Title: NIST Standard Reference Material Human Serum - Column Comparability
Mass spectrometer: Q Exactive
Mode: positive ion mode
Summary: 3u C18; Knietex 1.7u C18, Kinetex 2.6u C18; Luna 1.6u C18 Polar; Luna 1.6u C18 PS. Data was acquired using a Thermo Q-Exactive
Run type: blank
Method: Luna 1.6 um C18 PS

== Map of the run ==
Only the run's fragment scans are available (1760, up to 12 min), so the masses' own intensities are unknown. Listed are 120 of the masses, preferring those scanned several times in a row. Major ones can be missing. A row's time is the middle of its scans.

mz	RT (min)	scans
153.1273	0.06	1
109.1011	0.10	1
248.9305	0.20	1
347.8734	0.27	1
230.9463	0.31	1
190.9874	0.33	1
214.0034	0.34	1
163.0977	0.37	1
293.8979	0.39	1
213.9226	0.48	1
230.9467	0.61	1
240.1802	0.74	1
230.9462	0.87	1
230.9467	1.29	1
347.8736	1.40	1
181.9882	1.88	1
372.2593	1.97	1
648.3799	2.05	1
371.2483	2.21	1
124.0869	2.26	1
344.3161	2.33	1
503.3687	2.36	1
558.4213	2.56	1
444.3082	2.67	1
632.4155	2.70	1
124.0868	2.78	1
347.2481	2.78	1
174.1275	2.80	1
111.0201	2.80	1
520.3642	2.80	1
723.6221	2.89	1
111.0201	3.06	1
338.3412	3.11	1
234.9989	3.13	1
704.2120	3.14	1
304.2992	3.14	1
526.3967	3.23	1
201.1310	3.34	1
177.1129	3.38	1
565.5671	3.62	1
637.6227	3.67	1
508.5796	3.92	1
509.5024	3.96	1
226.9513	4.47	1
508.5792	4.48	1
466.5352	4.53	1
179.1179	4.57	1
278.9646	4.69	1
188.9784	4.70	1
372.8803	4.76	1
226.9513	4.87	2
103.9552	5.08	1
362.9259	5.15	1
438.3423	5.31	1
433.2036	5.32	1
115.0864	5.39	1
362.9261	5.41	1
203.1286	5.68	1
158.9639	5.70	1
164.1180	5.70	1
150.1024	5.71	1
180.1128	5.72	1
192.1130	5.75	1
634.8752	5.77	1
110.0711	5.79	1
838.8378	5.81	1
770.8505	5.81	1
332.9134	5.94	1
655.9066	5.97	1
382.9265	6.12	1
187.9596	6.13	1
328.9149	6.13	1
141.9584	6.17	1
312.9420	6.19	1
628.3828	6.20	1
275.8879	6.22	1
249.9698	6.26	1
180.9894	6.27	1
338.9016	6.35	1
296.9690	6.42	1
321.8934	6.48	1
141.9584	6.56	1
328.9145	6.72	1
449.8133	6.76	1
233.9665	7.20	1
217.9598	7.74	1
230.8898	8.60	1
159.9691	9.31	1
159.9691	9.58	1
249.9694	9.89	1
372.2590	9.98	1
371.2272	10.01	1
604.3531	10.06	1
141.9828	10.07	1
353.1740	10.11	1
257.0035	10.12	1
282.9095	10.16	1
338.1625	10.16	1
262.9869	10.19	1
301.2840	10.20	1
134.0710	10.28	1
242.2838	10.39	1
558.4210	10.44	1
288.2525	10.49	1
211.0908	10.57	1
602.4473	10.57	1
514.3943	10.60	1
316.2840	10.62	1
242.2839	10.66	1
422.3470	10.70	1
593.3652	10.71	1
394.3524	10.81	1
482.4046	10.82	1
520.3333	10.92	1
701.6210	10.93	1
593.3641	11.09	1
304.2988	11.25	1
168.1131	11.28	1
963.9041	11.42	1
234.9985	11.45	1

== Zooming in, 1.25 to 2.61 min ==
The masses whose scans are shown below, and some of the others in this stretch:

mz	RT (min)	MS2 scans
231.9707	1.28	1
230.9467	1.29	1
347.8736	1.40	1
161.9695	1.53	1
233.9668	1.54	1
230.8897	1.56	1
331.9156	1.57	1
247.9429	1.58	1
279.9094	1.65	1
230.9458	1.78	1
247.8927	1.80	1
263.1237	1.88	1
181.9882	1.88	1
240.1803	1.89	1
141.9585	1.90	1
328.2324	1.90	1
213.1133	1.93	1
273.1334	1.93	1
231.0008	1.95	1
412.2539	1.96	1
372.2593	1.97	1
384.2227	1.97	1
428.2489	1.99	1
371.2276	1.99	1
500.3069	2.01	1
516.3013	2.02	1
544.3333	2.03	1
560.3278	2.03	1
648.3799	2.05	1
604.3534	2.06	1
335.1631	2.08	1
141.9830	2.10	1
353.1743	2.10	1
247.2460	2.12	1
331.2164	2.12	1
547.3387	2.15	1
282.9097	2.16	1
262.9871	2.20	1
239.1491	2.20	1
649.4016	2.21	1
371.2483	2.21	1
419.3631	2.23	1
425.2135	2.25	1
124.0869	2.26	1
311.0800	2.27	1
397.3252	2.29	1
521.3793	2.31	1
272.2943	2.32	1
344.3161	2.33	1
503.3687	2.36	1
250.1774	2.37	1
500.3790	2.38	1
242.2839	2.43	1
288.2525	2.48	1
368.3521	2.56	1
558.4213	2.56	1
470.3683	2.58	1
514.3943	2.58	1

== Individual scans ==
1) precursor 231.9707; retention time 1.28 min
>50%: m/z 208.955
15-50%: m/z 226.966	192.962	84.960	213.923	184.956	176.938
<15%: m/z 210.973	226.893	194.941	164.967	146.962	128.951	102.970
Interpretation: Reads as inorganic or metal-containing ion.

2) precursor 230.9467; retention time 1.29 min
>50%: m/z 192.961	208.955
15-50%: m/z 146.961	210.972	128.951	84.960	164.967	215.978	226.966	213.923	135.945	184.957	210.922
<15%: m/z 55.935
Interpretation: Reads as inorganic or metal-containing ion.

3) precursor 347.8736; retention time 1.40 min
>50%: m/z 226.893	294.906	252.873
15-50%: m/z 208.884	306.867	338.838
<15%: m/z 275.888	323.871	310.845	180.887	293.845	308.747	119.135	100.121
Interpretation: Reads as inorganic or metal-containing ion.

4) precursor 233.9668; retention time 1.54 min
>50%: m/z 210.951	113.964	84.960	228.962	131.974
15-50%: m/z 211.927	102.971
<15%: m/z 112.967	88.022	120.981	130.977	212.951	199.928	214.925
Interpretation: Reads as inorganic or metal-containing ion.

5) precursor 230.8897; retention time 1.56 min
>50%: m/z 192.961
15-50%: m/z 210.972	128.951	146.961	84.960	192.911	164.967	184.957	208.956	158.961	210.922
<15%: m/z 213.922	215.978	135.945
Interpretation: Best ion formula, uncertain: C4HBrNaO5+. Much of the strong signal is not assigned to this ion.

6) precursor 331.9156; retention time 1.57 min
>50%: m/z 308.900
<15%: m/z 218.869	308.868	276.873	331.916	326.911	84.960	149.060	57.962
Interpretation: Reads as inorganic or metal-containing ion.

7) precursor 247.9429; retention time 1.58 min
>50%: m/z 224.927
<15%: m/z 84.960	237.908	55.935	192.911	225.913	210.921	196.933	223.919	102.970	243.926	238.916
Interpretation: Reads as inorganic or metal-containing ion.

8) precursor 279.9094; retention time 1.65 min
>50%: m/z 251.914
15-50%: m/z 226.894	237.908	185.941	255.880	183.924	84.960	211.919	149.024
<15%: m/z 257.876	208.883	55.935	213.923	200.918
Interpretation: Reads as inorganic or metal-containing ion.

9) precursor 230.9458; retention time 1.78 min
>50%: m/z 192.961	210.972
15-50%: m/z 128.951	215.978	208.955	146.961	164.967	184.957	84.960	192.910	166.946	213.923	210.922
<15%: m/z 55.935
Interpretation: Reads as inorganic or metal-containing ion.

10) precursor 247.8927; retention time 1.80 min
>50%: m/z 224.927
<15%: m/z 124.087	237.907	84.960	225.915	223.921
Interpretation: Reads as inorganic or metal-containing ion.

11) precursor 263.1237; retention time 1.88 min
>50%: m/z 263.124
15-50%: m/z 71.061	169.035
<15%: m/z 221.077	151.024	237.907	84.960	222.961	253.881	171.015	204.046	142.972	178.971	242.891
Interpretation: Neutral losses: C3H6 to 221.077.

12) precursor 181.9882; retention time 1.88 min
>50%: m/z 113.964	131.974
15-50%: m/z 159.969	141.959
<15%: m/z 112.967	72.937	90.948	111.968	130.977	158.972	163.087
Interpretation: Reads as inorganic or metal-containing ion.

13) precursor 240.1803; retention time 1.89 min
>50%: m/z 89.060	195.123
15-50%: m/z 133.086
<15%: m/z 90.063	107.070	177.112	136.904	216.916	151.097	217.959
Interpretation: Assigned product ions: 195.123 C8H19O5+, 177.112 C8H17O4+, 107.070 C4H11O3+, 89.060 C4H9O2+. [M+NH4]+ of C10H22O5, probably 3,6,9,12-Tetraoxatetradecan-1-ol, CCOCCOCCOCCOCCO.
Possible structures for C10H22O5 [M+NH4]+ (probability): 75% 3,6,9,12-Tetraoxatetradecan-1-ol, CCOCCOCCOCCOCCO; 25% not listed

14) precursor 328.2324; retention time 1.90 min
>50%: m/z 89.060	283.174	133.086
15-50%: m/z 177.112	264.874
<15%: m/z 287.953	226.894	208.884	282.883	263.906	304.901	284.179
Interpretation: Fragment formulas: 283.174 C12H27O7+, 133.086 C6H13O3+, 89.060 C4H9O2+. [M+NH4]+ of C14H30O7; best candidate, uncertain: CCOCCOCCOCCOCCOCCOCCO.
Possible structures for C14H30O7 [M+NH4]+ (probability): 61% CCOCCOCCOCCOCCOCCOCCO; 39% not listed

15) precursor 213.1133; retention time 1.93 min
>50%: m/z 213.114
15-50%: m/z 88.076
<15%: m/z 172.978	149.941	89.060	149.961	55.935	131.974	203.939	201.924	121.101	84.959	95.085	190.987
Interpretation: No annotation.

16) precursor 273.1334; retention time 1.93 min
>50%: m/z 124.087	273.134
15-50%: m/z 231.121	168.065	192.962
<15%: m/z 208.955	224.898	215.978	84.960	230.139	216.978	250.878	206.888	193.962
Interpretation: Ranked ion formulas (unconfirmed): C14H17N4O2+, score 0.11.

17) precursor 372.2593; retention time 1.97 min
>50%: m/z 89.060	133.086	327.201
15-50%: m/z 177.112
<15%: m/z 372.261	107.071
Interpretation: Fragments: 133.086 C6H13O3+, 89.060 C4H9O2+. C16H38NO8+; most likely C16H34O8 as [M+NH4]+. No structure assigned.
Possible structures for C16H34O8 [M+NH4]+ (probability): 20% CCOCCOCCOCCOCCOCCOCCOCCO; 80% not listed

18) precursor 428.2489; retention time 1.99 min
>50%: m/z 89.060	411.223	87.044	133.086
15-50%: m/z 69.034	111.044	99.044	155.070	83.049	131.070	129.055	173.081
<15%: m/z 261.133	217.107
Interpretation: Assigned product ions: 411.223 C18H35O10+, 133.086 C6H13O3+, 111.044 C6H7O2+, 89.060 C4H9O2+, 87.044 C4H7O2+, 69.034 C4H5O+. C18H38NO10+; most likely C18H34O10 as [M+NH4]+. No structure assigned.

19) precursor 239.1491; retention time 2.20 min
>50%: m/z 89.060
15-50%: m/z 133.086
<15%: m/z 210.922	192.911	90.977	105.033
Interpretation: Fragment formulas: 133.086 C6H13O3+, 105.033 C7H5O+, 89.060 C4H9O2+. C10H23O6+; most likely C10H22O6 as [M+H]+. No structure assigned.

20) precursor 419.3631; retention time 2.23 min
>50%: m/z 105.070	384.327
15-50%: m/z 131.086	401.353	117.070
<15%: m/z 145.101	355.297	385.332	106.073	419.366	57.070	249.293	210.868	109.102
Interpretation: Fragment formulas: 384.327 C26H42NO+, 131.086 C10H11+, 105.070 C8H9+. C26H47N2O2+; most likely C26H46N2O2 as [M+H]+. No structure assigned.

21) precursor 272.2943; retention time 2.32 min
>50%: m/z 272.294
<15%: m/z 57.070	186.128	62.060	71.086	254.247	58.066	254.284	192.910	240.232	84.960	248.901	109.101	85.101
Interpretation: Assigned product ions: 254.284 C17H36N+, 109.101 C8H13+, 71.086 C5H11+, 62.060 C2H8NO+, 58.066 C3H8N+, 57.070 C4H9+. Composition C17H38NO+; not identified further.

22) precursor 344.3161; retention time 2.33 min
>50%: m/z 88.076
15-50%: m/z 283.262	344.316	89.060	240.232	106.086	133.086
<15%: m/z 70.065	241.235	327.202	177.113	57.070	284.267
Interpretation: Peaks explained: 283.262 C18H35O2+, 240.232 C15H30NO+, 106.086 C4H12NO2+, 88.076 C4H10NO+, 70.065 C4H8N+, 57.070 C4H9+. C20H42NO3+; most likely C20H41NO3 as [M+H]+. No structure assigned.
Possible structures for C20H41NO3 [M+H]+ (probability): 11% N,N-bis(2-hydroxyethyl)hexadecanamide, CCCCCCCCCCCCCCCC(=O)N(CCO)CCO; 4% 2-(2-hydroxyethylamino)ethyl hexadecanoate, CCCCCCCCCCCCCCCC(=O)OCCNCCO (in silico); 85% not listed

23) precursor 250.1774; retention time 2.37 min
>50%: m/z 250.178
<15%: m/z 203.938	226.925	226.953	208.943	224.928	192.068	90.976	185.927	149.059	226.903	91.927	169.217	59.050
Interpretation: Reads as inorganic or metal-containing ion.

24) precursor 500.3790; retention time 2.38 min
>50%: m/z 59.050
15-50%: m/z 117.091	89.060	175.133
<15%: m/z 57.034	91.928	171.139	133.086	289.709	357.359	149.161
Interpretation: [M+NH4]+ of C24H50O9: PPG (8), CC(O)COC(C)COC(C)COC(C)COC(C)COC(C)COC(C)COC(C)CO, or an isomer much like it. Likely class: Organooxygen compounds.
Possible structures for C24H50O9 [M+NH4]+ (probability): 38% PPG (8), CC(O)COC(C)COC(C)COC(C)COC(C)COC(C)COC(C)COC(C)CO; 6% CC(O)COC(C)COC(C)COC(C)COCC(C)OCC(C)OCC(C)OCC(C)O; 56% not listed

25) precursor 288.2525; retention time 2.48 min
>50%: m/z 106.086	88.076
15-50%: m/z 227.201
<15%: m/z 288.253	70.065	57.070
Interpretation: Peaks explained: 227.201 C14H27O2+, 106.086 C4H12NO2+, 88.076 C4H10NO+. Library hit: Lauryl diethanolamide; C16H33NO3; [M+H]+; CCCCCCCCCCCC(=O)N(CCO)CCO. Chain isomers are possible.

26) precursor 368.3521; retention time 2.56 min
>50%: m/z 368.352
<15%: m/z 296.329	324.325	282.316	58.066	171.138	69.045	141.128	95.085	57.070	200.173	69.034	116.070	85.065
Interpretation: No confident match or formula.

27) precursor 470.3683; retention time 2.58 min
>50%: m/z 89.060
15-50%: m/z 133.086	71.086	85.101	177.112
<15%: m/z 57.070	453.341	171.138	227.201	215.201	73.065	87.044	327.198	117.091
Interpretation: Assigned ions: 133.086 C6H13O3+, 89.060 C4H9O2+, 85.101 C6H13+, 71.086 C5H11+. Tentatively CCCCCCCCCOCCOCCOCCOCCOCCOCCOCCO or a related isomer (C23H48O8, [M+NH4]+).
Possible structures for C23H48O8 [M+NH4]+ (probability): 24% CCCCCCCCCOCCOCCOCCOCCOCCOCCOCCO; 3% CCC(C)CCCCCOCCOCCOCCOCCOCCOCCOCCO (in silico); 3% CC(C)CCCCCCOCCOCCOCCOCCOCCOCCOCCO (in silico); 70% not listed

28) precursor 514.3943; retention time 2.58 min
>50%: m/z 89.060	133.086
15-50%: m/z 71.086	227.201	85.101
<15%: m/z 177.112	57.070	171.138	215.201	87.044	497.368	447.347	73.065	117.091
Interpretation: Peaks explained: 133.086 C6H13O3+, 89.060 C4H9O2+, 71.086 C5H11+. Tentatively CCCCCCCCCOCCOCCOCCOCCOCCOCCOCCOCCO or a related isomer (C25H52O9, [M+NH4]+). Likely class: Organooxygen compounds.
Possible structures for C25H52O9 [M+NH4]+ (probability): 28% CCCCCCCCCOCCOCCOCCOCCOCCOCCOCCOCCO; 3% CC(C)CCCCCCOCCOCCOCCOCCOCCOCCOCCOCCO (in silico); 69% not listed

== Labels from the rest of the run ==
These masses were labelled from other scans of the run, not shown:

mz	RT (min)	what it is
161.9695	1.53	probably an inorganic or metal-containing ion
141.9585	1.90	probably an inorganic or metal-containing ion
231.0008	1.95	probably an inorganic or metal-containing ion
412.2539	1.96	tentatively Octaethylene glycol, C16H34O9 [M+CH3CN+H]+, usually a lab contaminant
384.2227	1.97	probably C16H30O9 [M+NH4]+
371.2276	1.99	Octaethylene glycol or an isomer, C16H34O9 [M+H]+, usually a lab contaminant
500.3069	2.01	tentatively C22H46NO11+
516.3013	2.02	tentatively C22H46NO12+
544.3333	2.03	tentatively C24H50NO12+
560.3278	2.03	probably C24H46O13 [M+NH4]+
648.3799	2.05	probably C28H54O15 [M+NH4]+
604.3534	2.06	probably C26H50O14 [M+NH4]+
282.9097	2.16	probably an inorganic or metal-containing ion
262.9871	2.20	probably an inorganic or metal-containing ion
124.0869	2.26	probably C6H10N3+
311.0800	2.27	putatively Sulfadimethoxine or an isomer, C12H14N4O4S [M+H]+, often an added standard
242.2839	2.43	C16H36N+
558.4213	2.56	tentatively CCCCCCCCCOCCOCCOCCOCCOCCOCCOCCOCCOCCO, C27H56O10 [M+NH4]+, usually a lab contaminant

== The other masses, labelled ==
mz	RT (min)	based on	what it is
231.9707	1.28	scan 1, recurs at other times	probably an inorganic or metal-containing ion (perhaps background, or a peak's tail)
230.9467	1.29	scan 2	probably an inorganic or metal-containing ion
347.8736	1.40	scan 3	probably an inorganic or metal-containing ion
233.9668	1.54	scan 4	probably an inorganic or metal-containing ion
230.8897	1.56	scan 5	tentatively C4HBrNaO5+ (the spectrum may be mixed)
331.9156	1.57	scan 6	probably an inorganic or metal-containing ion
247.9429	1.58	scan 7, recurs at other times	probably an inorganic or metal-containing ion (perhaps background, or a peak's tail)
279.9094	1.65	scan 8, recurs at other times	probably an inorganic or metal-containing ion (perhaps background, or a peak's tail)
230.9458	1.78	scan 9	probably an inorganic or metal-containing ion
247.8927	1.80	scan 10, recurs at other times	probably an inorganic or metal-containing ion (perhaps background, or a peak's tail)
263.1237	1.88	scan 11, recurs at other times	unknown (perhaps background, or a peak's tail)
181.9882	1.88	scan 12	probably an inorganic or metal-containing ion
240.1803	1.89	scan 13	likely 3,6,9,12-Tetraoxatetradecan-1-ol, C10H22O5 [M+NH4]+, usually a lab contaminant
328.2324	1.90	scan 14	tentatively CCOCCOCCOCCOCCOCCOCCO, C14H30O7 [M+NH4]+, usually a lab contaminant
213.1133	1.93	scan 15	unknown
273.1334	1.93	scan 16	unknown
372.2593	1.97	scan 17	probably C16H34O8 [M+NH4]+
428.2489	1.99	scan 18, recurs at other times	probably C18H34O10 [M+NH4]+ (perhaps background, or a peak's tail)
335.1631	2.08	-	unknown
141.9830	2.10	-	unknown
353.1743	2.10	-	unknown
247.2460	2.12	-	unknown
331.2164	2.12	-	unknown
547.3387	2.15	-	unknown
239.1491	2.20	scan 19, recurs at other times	probably C10H22O6 [M+H]+ (perhaps background, or a peak's tail)
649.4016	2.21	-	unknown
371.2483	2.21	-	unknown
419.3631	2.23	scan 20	probably C26H46N2O2 [M+H]+
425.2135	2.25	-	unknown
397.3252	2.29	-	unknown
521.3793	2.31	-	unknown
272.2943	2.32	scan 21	probably C17H38NO+
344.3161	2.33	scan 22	probably C20H41NO3 [M+H]+
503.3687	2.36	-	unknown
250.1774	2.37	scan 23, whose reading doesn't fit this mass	unknown
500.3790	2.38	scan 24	PPG (8) or an isomer, C24H50O9 [M+NH4]+, usually a lab contaminant
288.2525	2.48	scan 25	putatively Lauryl diethanolamide or an isomer, C16H33NO3 [M+H]+, usually a lab contaminant
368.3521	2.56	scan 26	unknown
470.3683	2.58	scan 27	tentatively CCCCCCCCCOCCOCCOCCOCCOCCOCCOCCO or an isomer, C23H48O8 [M+NH4]+, usually a lab contaminant
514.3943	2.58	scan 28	tentatively CCCCCCCCCOCCOCCOCCOCCOCCOCCOCCOCCO or an isomer, C25H52O9 [M+NH4]+, usually a lab contaminant